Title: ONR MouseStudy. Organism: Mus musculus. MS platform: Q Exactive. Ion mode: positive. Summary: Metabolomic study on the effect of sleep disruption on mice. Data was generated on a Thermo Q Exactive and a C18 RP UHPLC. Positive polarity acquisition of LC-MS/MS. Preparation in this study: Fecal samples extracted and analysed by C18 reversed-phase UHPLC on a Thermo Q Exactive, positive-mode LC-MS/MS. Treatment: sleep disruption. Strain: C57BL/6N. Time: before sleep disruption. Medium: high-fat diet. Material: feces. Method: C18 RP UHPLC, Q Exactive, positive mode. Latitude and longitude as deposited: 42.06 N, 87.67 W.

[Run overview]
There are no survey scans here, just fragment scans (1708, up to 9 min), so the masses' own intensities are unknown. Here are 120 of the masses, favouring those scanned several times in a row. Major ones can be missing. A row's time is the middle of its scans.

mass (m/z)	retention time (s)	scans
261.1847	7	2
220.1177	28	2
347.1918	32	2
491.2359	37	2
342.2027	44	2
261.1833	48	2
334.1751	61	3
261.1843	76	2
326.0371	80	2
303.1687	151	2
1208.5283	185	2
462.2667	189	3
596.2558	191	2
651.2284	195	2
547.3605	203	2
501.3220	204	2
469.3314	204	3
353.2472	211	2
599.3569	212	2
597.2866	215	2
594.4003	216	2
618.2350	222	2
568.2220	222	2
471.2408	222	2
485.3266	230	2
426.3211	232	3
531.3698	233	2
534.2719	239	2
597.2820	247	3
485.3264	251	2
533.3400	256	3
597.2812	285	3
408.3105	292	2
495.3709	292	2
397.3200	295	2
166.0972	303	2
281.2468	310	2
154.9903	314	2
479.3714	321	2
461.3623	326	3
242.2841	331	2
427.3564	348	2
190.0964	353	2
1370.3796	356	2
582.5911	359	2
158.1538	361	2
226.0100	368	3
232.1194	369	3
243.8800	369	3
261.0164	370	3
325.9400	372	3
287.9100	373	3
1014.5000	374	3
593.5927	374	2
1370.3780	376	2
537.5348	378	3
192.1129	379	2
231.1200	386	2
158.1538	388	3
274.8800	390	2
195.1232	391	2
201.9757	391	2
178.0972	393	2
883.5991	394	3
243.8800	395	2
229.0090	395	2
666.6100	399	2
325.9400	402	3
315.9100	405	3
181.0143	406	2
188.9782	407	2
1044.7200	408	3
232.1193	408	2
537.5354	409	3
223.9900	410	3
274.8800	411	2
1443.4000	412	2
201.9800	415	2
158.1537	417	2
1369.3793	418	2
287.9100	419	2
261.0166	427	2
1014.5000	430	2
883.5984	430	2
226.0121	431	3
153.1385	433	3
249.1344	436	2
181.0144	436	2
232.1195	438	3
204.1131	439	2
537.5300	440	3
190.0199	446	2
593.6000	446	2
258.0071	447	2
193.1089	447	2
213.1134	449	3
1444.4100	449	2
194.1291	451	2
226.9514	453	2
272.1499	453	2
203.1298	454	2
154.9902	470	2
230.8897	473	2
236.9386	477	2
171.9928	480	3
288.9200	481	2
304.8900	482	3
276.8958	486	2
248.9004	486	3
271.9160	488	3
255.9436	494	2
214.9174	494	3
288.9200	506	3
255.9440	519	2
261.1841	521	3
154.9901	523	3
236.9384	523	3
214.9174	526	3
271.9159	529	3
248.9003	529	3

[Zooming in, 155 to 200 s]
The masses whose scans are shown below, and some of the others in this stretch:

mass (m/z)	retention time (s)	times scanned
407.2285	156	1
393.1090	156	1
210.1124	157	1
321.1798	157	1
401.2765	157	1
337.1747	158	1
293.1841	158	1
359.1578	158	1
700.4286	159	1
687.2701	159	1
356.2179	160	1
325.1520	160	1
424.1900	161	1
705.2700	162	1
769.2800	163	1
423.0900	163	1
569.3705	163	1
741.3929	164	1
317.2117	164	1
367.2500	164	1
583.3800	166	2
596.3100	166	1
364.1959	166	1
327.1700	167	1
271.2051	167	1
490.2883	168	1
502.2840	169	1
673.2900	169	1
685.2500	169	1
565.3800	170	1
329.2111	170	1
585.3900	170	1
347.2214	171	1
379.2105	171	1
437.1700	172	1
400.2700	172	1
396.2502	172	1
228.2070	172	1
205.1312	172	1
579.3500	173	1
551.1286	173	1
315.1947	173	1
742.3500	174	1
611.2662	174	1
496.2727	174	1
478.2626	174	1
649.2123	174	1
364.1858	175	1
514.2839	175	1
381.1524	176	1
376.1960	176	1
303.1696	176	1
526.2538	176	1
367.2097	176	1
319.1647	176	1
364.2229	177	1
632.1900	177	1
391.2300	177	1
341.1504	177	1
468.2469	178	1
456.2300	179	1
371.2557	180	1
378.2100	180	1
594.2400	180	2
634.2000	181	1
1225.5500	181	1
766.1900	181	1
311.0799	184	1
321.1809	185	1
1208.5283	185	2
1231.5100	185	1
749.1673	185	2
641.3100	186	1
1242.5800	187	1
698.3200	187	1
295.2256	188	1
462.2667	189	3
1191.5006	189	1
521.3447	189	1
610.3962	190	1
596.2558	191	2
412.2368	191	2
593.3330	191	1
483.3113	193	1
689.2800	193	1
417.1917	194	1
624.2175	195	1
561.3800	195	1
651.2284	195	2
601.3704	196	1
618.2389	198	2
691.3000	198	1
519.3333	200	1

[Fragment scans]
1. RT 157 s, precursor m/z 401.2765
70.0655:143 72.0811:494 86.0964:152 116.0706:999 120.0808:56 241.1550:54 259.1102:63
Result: Ion C19H37N4O5+, likely [M+H]+ of C19H36N4O5; structure open. This scan alone may not settle the call.
Peaks:
- 70.0655 C4H8N+
- 72.0811 C4H10N+
- 86.0964 C5H12N+
- 116.0706 C5H10NO2+
- 120.0808 C8H10N+
- 241.1550 C12H21N2O3+

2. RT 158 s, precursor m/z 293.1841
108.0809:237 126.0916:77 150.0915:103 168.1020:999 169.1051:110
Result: Composition C16H25N2O3+; not identified further.
Peaks:
- 108.0809 C7H10N+
- 126.0916 C7H12NO+
- 150.0915 C9H12NO+
- 168.1020 C9H14NO2+

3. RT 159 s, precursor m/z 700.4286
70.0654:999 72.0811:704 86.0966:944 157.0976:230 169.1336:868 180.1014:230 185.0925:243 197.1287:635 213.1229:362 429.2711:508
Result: Ion C32H58N7O10+, likely [M+H]+ of C32H57N7O10; structure open.
Peaks:
- 70.0654 C4H8N+
- 72.0811 C4H10N+
- 86.0966 C5H12N+
- 157.0976 C7H13N2O2+
- 169.1336 C9H17N2O+
- 180.1014 C10H14NO2+
- 185.0925 C8H13N2O3+
- 197.1287 C10H17N2O2+
- 213.1229 C10H17N2O3+

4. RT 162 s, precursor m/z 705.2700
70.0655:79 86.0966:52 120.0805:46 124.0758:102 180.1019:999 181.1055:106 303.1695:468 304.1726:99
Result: Fragments with one fitting formula: 86.0966 C5H12N+, 70.0655 C4H8N+.

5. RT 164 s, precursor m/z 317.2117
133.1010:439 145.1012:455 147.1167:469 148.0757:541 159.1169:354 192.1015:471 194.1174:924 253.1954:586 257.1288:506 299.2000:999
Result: Neutral losses: H2O to 299.2000, CH2O2 + H2O to 253.1954. Fragments with one fitting formula: 159.1169 C12H15+, 147.1167 C11H15+, 145.1012 C11H13+, 133.1010 C10H13+.

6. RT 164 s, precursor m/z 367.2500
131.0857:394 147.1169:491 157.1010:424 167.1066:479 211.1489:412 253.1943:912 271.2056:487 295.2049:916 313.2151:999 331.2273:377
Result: Ion C21H35O5+, likely [M+H]+ of C21H34O5; structure open.
Peaks:
- 131.0857 C10H11+
- 147.1169 C11H15+
- 157.1010 C12H13+
- 167.1066 C10H15O2+
- 253.1943 C19H25+
- 271.2056 C19H27O+
- 295.2049 C21H27O+
- 313.2151 C21H29O2+ loss of 3 H2O
- 331.2273 C21H31O3+ loss of 2 H2O

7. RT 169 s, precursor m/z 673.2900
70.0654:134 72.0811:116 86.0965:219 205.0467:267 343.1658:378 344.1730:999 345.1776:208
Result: Fragments with one fitting formula: 86.0965 C5H12N+, 72.0811 C4H10N+, 70.0654 C4H8N+.

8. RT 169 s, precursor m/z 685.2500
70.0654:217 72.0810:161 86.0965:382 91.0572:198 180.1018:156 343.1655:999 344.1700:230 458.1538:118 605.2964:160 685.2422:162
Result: Neutral losses: SO3 to 605.2964. Fragments with one fitting formula: 86.0965 C5H12N+, 72.0810 C4H10N+, 70.0654 C4H8N+.

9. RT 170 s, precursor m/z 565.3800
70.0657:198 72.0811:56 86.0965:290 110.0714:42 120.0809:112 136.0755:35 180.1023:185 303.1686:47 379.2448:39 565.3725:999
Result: Fragments with one fitting formula: 120.0809 C8H10N+, 86.0965 C5H12N+, 72.0811 C4H10N+, 70.0657 C4H8N+.

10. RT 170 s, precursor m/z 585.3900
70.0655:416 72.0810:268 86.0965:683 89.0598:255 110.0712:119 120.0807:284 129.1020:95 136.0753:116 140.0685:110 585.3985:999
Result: Fragments with one fitting formula: 120.0807 C8H10N+, 89.0598 C4H9O2+, 86.0965 C5H12N+, 72.0810 C4H10N+, 70.0655 C4H8N+.

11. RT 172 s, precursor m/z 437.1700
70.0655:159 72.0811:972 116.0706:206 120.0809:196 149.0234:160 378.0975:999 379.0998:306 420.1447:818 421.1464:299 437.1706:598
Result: Ion formula probably C24H25N2O6+. This scan alone may not settle the call.
Peaks:
- 70.0655 C4H8N+
- 72.0811 C4H10N+
- 116.0706 C5H10NO2+
- 120.0809 C8H10N+
- 149.0234 C8H5O3+
- 378.0975 C21H16NO6+ loss of C3H9N
- 420.1447 C24H22NO6+ loss of NH3
- 437.1706 C24H25N2O6+ (precursor)

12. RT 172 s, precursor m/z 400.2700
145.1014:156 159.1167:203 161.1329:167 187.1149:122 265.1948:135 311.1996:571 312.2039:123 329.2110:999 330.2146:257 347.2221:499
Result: Ion C21H38NO6+, likely [M+NH4]+ of C21H34O6; structure open. Class: Steroids and steroid derivatives.
Peaks:
- 145.1014 C11H13+
- 159.1167 C12H15+
- 161.1329 C12H17+
- 265.1948 C20H25+
- 311.1996 C21H27O2+
- 329.2110 C21H29O3+
- 347.2221 C21H31O4+ loss of 2 H2O + NH3

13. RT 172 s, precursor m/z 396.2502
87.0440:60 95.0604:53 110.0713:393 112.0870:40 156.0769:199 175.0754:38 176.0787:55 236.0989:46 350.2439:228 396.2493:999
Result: Ion C20H34N3O5+, likely [M+H]+ of C20H33N3O5; structure open.
Candidates for C20H33N3O5 [M+H]+, with the chance of each:
- O=C(O)CCCCCCCCCCCCC(=O)NC(Cc1cnc[nH]1)C(=O)O (in silico) (0.15)
- CCCCCCCCCCOC(=O)CCC(=O)NC(Cc1cnc[nH]1)C(=O)O (in silico) (0.03)
- something else (0.82)
Peaks:
- 87.0440 C4H7O2+
- 95.0604 C5H7N2+
- 110.0713 C5H8N3+
- 112.0870 C5H10N3+
- 156.0769 C6H10N3O2+
- 175.0754 C11H11O2+
- 350.2439 C19H32N3O3+ loss of CH2O2
- 396.2493 C20H34N3O5+ (precursor)

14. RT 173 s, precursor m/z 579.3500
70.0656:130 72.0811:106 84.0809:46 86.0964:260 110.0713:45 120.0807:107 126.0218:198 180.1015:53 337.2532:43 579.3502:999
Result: Fragments with one fitting formula: 120.0807 C8H10N+, 86.0964 C5H12N+, 84.0809 C5H10N+, 72.0811 C4H10N+, 70.0656 C4H8N+.

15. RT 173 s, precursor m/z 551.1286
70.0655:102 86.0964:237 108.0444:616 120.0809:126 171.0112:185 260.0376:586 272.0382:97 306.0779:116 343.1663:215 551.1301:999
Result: Fragments with one fitting formula: 120.0809 C8H10N+, 86.0964 C5H12N+, 70.0655 C4H8N+.

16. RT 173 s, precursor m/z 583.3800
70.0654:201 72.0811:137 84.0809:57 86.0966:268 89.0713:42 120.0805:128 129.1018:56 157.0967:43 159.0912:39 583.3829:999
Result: Ion C28H51N6O7+, likely [M+H]+ of C28H50N6O7; structure open. This scan alone may not settle the call.
Peaks:
- 70.0654 C4H8N+
- 72.0811 C4H10N+
- 84.0809 C5H10N+
- 86.0966 C5H12N+
- 89.0713 C3H9N2O+
- 120.0805 C8H10N+
- 129.1018 C6H13N2O+
- 157.0967 C7H13N2O2+
- 159.0912 C10H11N2+
- 583.3829 C28H51N6O7+ (precursor)

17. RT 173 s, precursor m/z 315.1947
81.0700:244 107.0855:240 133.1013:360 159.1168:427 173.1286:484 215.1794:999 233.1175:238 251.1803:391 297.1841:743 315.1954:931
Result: Neutral losses: H2O to 297.1841, CH2O2 + H2O to 251.1803. Fragments with one fitting formula: 159.1168 C12H15+, 133.1013 C10H13+, 107.0855 C8H11+, 81.0700 C6H9+.

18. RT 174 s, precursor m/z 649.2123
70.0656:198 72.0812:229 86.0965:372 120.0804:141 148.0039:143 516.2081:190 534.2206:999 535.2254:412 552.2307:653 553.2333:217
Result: Fragments with one fitting formula: 120.0804 C8H10N+, 86.0965 C5H12N+, 72.0812 C4H10N+, 70.0656 C4H8N+.

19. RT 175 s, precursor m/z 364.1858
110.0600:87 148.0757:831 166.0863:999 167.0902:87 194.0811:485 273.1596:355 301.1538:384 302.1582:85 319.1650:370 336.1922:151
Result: Ranked ion formulas (unconfirmed): C18H26N3O5+, score 0.27. Neutral losses: CO to 336.1922, CH3NO to 319.1650.

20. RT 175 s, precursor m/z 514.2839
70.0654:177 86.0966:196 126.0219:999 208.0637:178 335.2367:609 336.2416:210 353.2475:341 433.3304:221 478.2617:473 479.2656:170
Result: Ion C26H44NO7S+, likely [M+H]+ of C26H43NO7S; structure open. Class: Steroids and steroid derivatives.
Candidates for C26H43NO7S [M+H]+, with the chance of each:
- 7-oxo-taurodeoxycholate, CC(CCC(=O)NCCS(=O)(=O)O)C1CCC2C3C(=O)CC4CC(O)CCC4(C)C3CC(O)C12C (0.11)
- CC(CCC(=O)NCCS(=O)(=O)O)C1CCC2C3C(=O)C(O)C4CC(O)CCC4(C)C3CCC12C (in silico) (0.06)
- something else (0.83)
Peaks:
- 70.0654 C4H8N+
- 86.0966 C5H12N+
- 126.0219 C2H8NO3S+
- 208.0637 C7H14NO4S+
- 335.2367 C24H31O+
- 353.2475 C24H33O2+
- 478.2617 C26H40NO5S+ loss of 2 H2O

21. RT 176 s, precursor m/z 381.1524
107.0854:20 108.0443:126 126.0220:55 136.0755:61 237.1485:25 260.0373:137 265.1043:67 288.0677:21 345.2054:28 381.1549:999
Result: Ion formula probably C17H26NaO8+. This ion alone may not settle the call.

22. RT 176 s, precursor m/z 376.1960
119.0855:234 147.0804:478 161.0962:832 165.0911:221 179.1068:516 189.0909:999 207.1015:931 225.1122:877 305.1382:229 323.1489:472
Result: Ion formula probably C17H30NO8+.
Peaks:
- 119.0855 C9H11+
- 147.0804 C10H11O+
- 161.0962 C11H13O+
- 165.0911 C10H13O2+
- 179.1068 C11H15O2+
- 189.0909 C12H13O2+
- 225.1122 C12H17O4+
- 305.1382 C17H21O5+
- 323.1489 C17H23O6+ loss of 2 H2O + NH3

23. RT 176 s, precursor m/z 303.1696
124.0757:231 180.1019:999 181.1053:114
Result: Ion formula probably C17H23N2O3+. Possibly formed in the source.
Peaks:
- 124.0757 C7H10NO+
- 180.1019 C10H14NO2+

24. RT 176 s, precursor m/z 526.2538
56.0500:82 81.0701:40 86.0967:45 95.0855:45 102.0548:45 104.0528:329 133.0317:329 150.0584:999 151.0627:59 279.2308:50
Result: Ion formula probably C26H37N3NaO7+. This ion alone may not settle the call. Much of the strong signal is not assigned to this ion.

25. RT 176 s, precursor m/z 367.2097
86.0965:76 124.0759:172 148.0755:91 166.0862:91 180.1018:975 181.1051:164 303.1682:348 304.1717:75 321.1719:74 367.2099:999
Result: Ion formula probably C18H32NaO6+. This ion alone may not settle the call. Much of the strong signal is not assigned to this ion.

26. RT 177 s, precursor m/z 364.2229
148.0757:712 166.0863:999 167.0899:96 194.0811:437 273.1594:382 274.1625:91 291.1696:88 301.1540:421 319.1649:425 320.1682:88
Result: Ranked ion formulas (unconfirmed): C19H30N3O4+, score 0.33. Neutral losses: C2H7N to 319.1649, C3H9NO2 to 273.1594.

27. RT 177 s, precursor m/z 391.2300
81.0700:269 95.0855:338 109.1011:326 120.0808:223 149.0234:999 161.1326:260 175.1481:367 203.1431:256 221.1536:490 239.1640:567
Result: Fragments with one fitting formula: 161.1326 C12H17+, 120.0808 C8H10N+, 109.1011 C8H13+, 95.0855 C7H11+, 81.0700 C6H9+.

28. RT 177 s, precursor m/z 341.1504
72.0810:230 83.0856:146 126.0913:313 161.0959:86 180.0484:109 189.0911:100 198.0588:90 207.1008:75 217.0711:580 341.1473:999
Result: Fragments with one fitting formula: 83.0856 C6H11+, 72.0810 C4H10N+.

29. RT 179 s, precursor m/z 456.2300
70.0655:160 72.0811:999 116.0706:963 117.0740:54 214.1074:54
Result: Fragments with one fitting formula: 116.0706 C5H10NO2+, 72.0811 C4H10N+, 70.0655 C4H8N+.

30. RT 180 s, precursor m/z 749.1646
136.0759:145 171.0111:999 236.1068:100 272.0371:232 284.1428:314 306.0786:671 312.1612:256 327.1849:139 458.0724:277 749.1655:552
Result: Level 2: Acid Blue 9 | C37H36N2O9S3 | [M+H]+ | CCN(Cc1cccc(S(=O)(=O)[O-])c1)c1ccc(C(=C2C=CC(=[N+](CC)Cc3cccc(S(=O)(=O)O)c3)C=C2)c2ccccc2S(=O)(=O)O)cc1.
Peaks:
- 136.0759 C8H10NO+
- 171.0111 C7H7O3S+
- 236.1068 C16H14NO+
- 272.0371 C14H10NO3S+
- 284.1428 C21H18N+
- 306.0786 C15H16NO4S+
- 749.1655 C37H37N2O9S3+ (precursor)

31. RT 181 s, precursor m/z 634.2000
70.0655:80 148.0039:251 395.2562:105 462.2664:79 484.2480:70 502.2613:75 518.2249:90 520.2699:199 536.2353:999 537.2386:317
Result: Fragments with one fitting formula: 70.0655 C4H8N+.

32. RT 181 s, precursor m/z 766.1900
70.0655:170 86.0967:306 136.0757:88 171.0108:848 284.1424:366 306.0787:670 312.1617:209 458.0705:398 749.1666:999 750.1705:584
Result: Elutes with scan 30, and the two masses fit one molecule, C37H36N2O9S3, as [M+H]+ there and [M+NH4]+ here. [M+NH4]+ of C37H36N2O9S3, probably Acid Blue 9, CCN(Cc1cccc(S(=O)(=O)O)c1)c1ccc(C(=C2C=CC(=[N+](CC)Cc3cccc(S(=O)(=O)[O-])c3)C=C2)c2ccccc2S(=O)(=O)O)cc1.
Candidates for C37H36N2O9S3 [M+NH4]+, with the chance of each:
- Acid Blue 9, CCN(Cc1cccc(S(=O)(=O)O)c1)c1ccc(C(=C2C=CC(=[N+](CC)Cc3cccc(S(=O)(=O)[O-])c3)C=C2)c2ccccc2S(=O)(=O)O)cc1 (0.74)
- CCN(Cc1ccccc1S(=O)(=O)O)c1ccc(C(=C2C=CC(=[N+](CC)Cc3ccccc3S(=O)(=O)O)C=C2)c2ccccc2S(=O)(=O)[O-])cc1 (0.03)
- C.I. Acid Green 5, CCN(Cc1cccc(S(=O)(=O)O)c1)c1ccc(C(=C2C=CC(=[N+](CC)Cc3cccc(S(=O)(=O)[O-])c3)C=C2)c2ccc(S(=O)(=O)O)cc2)cc1 (0.03)
- something else (0.20)
Peaks:
- 70.0655 C4H8N+
- 86.0967 C5H12N+
- 136.0757 C8H10NO+
- 171.0108 C7H7O3S+
- 749.1666 C37H37N2O9S3+ loss of NH3
- 750.1705 C37H38N2O9S3+•

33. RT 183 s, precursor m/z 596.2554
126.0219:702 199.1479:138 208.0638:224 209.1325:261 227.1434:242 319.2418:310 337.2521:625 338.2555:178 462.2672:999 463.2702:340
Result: Tentatively 3-Sulfocholyltaurine, CC(CCC(=O)NCCS(=O)(=O)O)C1CCC2C3C(O)CC4CC(OS(=O)(=O)O)CCC4(C)C3CC(O)C12C or a related isomer (C26H45NO10S2, [M+H]+). Class: Steroids and steroid derivatives.
Candidates for C26H45NO10S2 [M+H]+, with the chance of each:
- 3-Sulfocholyltaurine, CC(CCC(=O)NCCS(=O)(=O)O)C1CCC2C3C(O)CC4CC(OS(=O)(=O)O)CCC4(C)C3CC(O)C12C (0.40)
- CC(CCC(=O)NCCS(=O)(=O)O)C1CCC2C3C(OS(=O)(=O)O)CC4CC(O)CCC4(C)C3CC(O)C12C (0.13)
- CC(CCC(=O)NCCS(=O)(=O)O)C1CCC2C3C(OS(=O)(=O)O)C(O)C4CC(O)CCC4(C)C3CCC12C (0.06)
- something else (0.41)
Peaks:
- 126.0219 C2H8NO3S+
- 199.1479 C15H19+
- 208.0638 C7H14NO4S+
- 209.1325 C16H17+
- 227.1434 C16H19O+
- 319.2418 C24H31+
- 337.2521 C24H33O+
- 462.2672 C22H40NO9+

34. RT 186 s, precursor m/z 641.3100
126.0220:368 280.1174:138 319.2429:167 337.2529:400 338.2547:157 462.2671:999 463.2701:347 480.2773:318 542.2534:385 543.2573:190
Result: Not annotated.

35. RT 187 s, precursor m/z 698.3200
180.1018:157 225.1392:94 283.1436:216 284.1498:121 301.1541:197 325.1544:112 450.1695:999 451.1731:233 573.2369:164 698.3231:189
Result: Ion C35H48N5O8S+, likely [M+H]+ of C35H47N5O8S; structure open.
Peaks:
- 180.1018 C10H14NO2+
- 450.1695 C21H28N3O6S+
- 573.2369 C28H37N4O7S+
- 698.3231 C35H48N5O8S+ (precursor)

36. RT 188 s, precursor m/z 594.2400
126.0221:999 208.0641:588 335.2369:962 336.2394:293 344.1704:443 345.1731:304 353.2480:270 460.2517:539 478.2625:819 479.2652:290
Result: Ion C26H44NO10S2+, likely [M+H]+ of C26H43NO10S2; structure open.
Peaks:
- 126.0221 C2H8NO3S+
- 208.0641 C7H14NO4S+
- 335.2369 C24H31O+
- 353.2480 C24H33O2+

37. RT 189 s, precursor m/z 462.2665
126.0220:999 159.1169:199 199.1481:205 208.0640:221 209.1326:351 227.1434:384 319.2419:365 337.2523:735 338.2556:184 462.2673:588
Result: Ion formula probably C26H40NO4S+.
Peaks:
- 126.0220 C2H8NO3S+
- 159.1169 C12H15+
- 199.1481 C15H19+
- 208.0640 C7H14NO4S+
- 209.1326 C16H17+
- 227.1434 C16H19O+
- 319.2419 C24H31+
- 337.2523 C24H33O+
- 462.2673 C26H40NO4S+ (precursor)

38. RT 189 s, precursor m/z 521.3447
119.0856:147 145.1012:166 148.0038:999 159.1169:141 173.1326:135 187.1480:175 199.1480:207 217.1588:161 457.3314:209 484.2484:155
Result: Composition C30H49O7+; not identified further.
Peaks:
- 119.0856 C9H11+
- 145.1012 C11H13+
- 159.1169 C12H15+
- 173.1326 C13H17+
- 187.1480 C14H19+
- 199.1480 C15H19+
- 217.1588 C15H21O+
- 457.3314 C29H45O4+ loss of CH2O2 + H2O

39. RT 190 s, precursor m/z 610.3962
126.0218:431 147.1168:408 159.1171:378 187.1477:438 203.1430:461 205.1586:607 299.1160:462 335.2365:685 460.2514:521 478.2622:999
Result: Fragments with one fitting formula: 159.1171 C12H15+, 147.1168 C11H15+.

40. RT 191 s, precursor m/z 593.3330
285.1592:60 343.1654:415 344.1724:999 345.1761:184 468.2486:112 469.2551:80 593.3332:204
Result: Ion C33H45N4O6+, likely [M+H]+ of C33H44N4O6; structure open.
Candidates for C33H44N4O6 [M+H]+, with the chance of each:
- CCC1=C(C)C(Cc2[nH]c(C=C3N=C(CC4NC(=O)C(C)C4CC)C(C)=C3CCC(=O)O)c(CCC(=O)O)c2C)NC1=O (in silico) (0.16)
- something else (0.84)
Peaks:
- 285.1592 C17H21N2O2+
- 343.1654 C19H23N2O4+
- 344.1724 C19H24N2O4+•
- 468.2486 C26H34N3O5+
- 593.3332 C33H45N4O6+ (precursor)

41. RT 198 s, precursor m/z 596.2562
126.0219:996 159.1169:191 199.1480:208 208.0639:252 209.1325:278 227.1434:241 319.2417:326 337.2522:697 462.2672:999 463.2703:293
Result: Tentatively 3-Sulfocholyltaurine, CC(CCC(=O)NCCS(=O)(=O)O)C1CCC2C3C(O)CC4CC(OS(=O)(=O)O)CCC4(C)C3CC(O)C12C or a related isomer (C26H45NO10S2, [M+H]+).
Candidates for C26H45NO10S2 [M+H]+, with the chance of each:
- 3-Sulfocholyltaurine, CC(CCC(=O)NCCS(=O)(=O)O)C1CCC2C3C(O)CC4CC(OS(=O)(=O)O)CCC4(C)C3CC(O)C12C (0.40)
- CC(CCC(=O)NCCS(=O)(=O)O)C1CCC2C3C(OS(=O)(=O)O)CC4CC(O)CCC4(C)C3CC(O)C12C (0.13)
- CC(CCC(=O)NCCS(=O)(=O)O)C1CCC2C3C(OS(=O)(=O)O)C(O)C4CC(O)CCC4(C)C3CCC12C (0.06)
- something else (0.41)
Peaks:
- 126.0219 C2H8NO3S+
- 159.1169 C12H15+
- 199.1480 C15H19+
- 208.0639 C7H14NO4S+
- 209.1325 C16H17+
- 227.1434 C16H19O+
- 319.2417 C24H31+
- 337.2522 C24H33O+
- 462.2672 C22H40NO9+

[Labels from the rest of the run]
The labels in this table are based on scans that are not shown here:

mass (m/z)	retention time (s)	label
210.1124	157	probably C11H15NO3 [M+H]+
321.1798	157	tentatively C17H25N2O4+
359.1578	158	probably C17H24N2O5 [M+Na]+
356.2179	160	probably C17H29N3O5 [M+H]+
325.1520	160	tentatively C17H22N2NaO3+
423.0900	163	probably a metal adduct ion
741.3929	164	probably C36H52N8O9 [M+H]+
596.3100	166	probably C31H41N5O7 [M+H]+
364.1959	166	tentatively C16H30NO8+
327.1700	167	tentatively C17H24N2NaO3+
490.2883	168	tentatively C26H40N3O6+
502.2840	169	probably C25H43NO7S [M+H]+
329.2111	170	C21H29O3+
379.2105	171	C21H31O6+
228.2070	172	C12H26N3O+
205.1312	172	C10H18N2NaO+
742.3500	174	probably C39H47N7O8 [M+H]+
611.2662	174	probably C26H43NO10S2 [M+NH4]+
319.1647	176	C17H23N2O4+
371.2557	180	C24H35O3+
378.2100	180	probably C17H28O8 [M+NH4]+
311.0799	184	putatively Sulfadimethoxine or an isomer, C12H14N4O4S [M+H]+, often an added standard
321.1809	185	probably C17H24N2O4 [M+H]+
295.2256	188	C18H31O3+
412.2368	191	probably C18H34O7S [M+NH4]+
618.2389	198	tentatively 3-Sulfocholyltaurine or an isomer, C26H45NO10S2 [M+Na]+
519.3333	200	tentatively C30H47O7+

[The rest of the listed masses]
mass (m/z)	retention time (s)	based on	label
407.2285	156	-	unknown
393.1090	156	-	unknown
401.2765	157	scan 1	probably C19H36N4O5 [M+H]+
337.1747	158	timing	probably [M+H]+ of the molecule that gives 359.1578 (C17H24N2O5)
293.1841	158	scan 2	C16H25N2O3+
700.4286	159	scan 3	probably C32H57N7O10 [M+H]+
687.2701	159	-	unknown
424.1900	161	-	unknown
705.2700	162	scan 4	unknown
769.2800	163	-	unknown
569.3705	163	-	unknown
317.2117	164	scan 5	unknown
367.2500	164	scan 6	probably C21H34O5 [M+H]+
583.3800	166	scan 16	probably C28H50N6O7 [M+H]+
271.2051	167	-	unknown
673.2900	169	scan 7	unknown
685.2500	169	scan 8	unknown
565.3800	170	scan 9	unknown
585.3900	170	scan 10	unknown
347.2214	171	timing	probably [M+H-2H2O]+ of the molecule that gives 400.2700 (C21H34O6)
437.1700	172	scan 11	tentatively C24H25N2O6+
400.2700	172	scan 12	probably C21H34O6 [M+NH4]+
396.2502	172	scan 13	probably C20H33N3O5 [M+H]+
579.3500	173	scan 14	unknown
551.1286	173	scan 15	unknown
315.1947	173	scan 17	unknown
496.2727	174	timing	probably [M+H-H2O]+ of the molecule that gives 514.2839 (C26H43NO7S)
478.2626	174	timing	probably [M+H-2H2O]+ of the molecule that gives 514.2839 (C26H43NO7S)
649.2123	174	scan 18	unknown
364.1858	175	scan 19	unknown
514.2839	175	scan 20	probably C26H43NO7S [M+H]+
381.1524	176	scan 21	tentatively C17H26NaO8+
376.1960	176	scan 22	tentatively C17H30NO8+
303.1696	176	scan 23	tentatively C17H23N2O3+
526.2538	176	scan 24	tentatively C26H37N3NaO7+ (the spectrum may be mixed)
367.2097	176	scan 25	tentatively C18H32NaO6+ (the spectrum may be mixed)
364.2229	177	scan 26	unknown
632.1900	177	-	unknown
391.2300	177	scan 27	unknown
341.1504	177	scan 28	unknown
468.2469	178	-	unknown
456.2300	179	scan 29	unknown
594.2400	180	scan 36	probably C26H43NO10S2 [M+H]+
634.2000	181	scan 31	unknown
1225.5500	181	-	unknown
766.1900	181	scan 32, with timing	probably [M+NH4]+ of the molecule that gives 749.1673 (putatively Acid Blue 9), usually a lab contaminant
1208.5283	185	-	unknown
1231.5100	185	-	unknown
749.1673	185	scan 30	putatively Acid Blue 9, C37H36N2O9S3 [M+H]+, usually a lab contaminant
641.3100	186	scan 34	unknown
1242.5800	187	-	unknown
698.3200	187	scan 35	probably C35H47N5O8S [M+H]+
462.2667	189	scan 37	tentatively C26H40NO4S+
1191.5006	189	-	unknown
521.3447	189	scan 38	C30H49O7+
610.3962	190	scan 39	unknown
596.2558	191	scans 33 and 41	tentatively 3-Sulfocholyltaurine or an isomer, C26H45NO10S2 [M+H]+
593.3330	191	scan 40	probably C33H44N4O6 [M+H]+
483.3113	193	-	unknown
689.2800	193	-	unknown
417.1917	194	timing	probably [M+Na]+ of the molecule that gives 412.2368 (C18H34O7S)
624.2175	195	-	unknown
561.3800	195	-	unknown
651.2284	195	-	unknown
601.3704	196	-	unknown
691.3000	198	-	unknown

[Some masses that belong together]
- At 158 s, 2 masses probably come from one molecule, C17H24N2O5: 359.1578 [M+Na]+ and 337.1747 [M+H]+.
- At 172 s, 2 masses probably come from one molecule, C21H34O6: 400.2700 [M+NH4]+ and 347.2214 [M+H-2H2O]+.
- At 175 s, 3 masses probably come from one molecule, C26H43NO7S: 514.2839 [M+H]+, 496.2727 [M+H-H2O]+ and 478.2626 [M+H-2H2O]+.
- At 185 s, 2 masses probably come from one molecule, putatively Acid Blue 9 (C37H36N2O9S3), usually a lab contaminant: 749.1673 [M+H]+ and 766.1900 [M+NH4]+.
- At 191 s, 2 masses probably come from one molecule, C18H34O7S: 412.2368 [M+NH4]+ and 417.1917 [M+Na]+.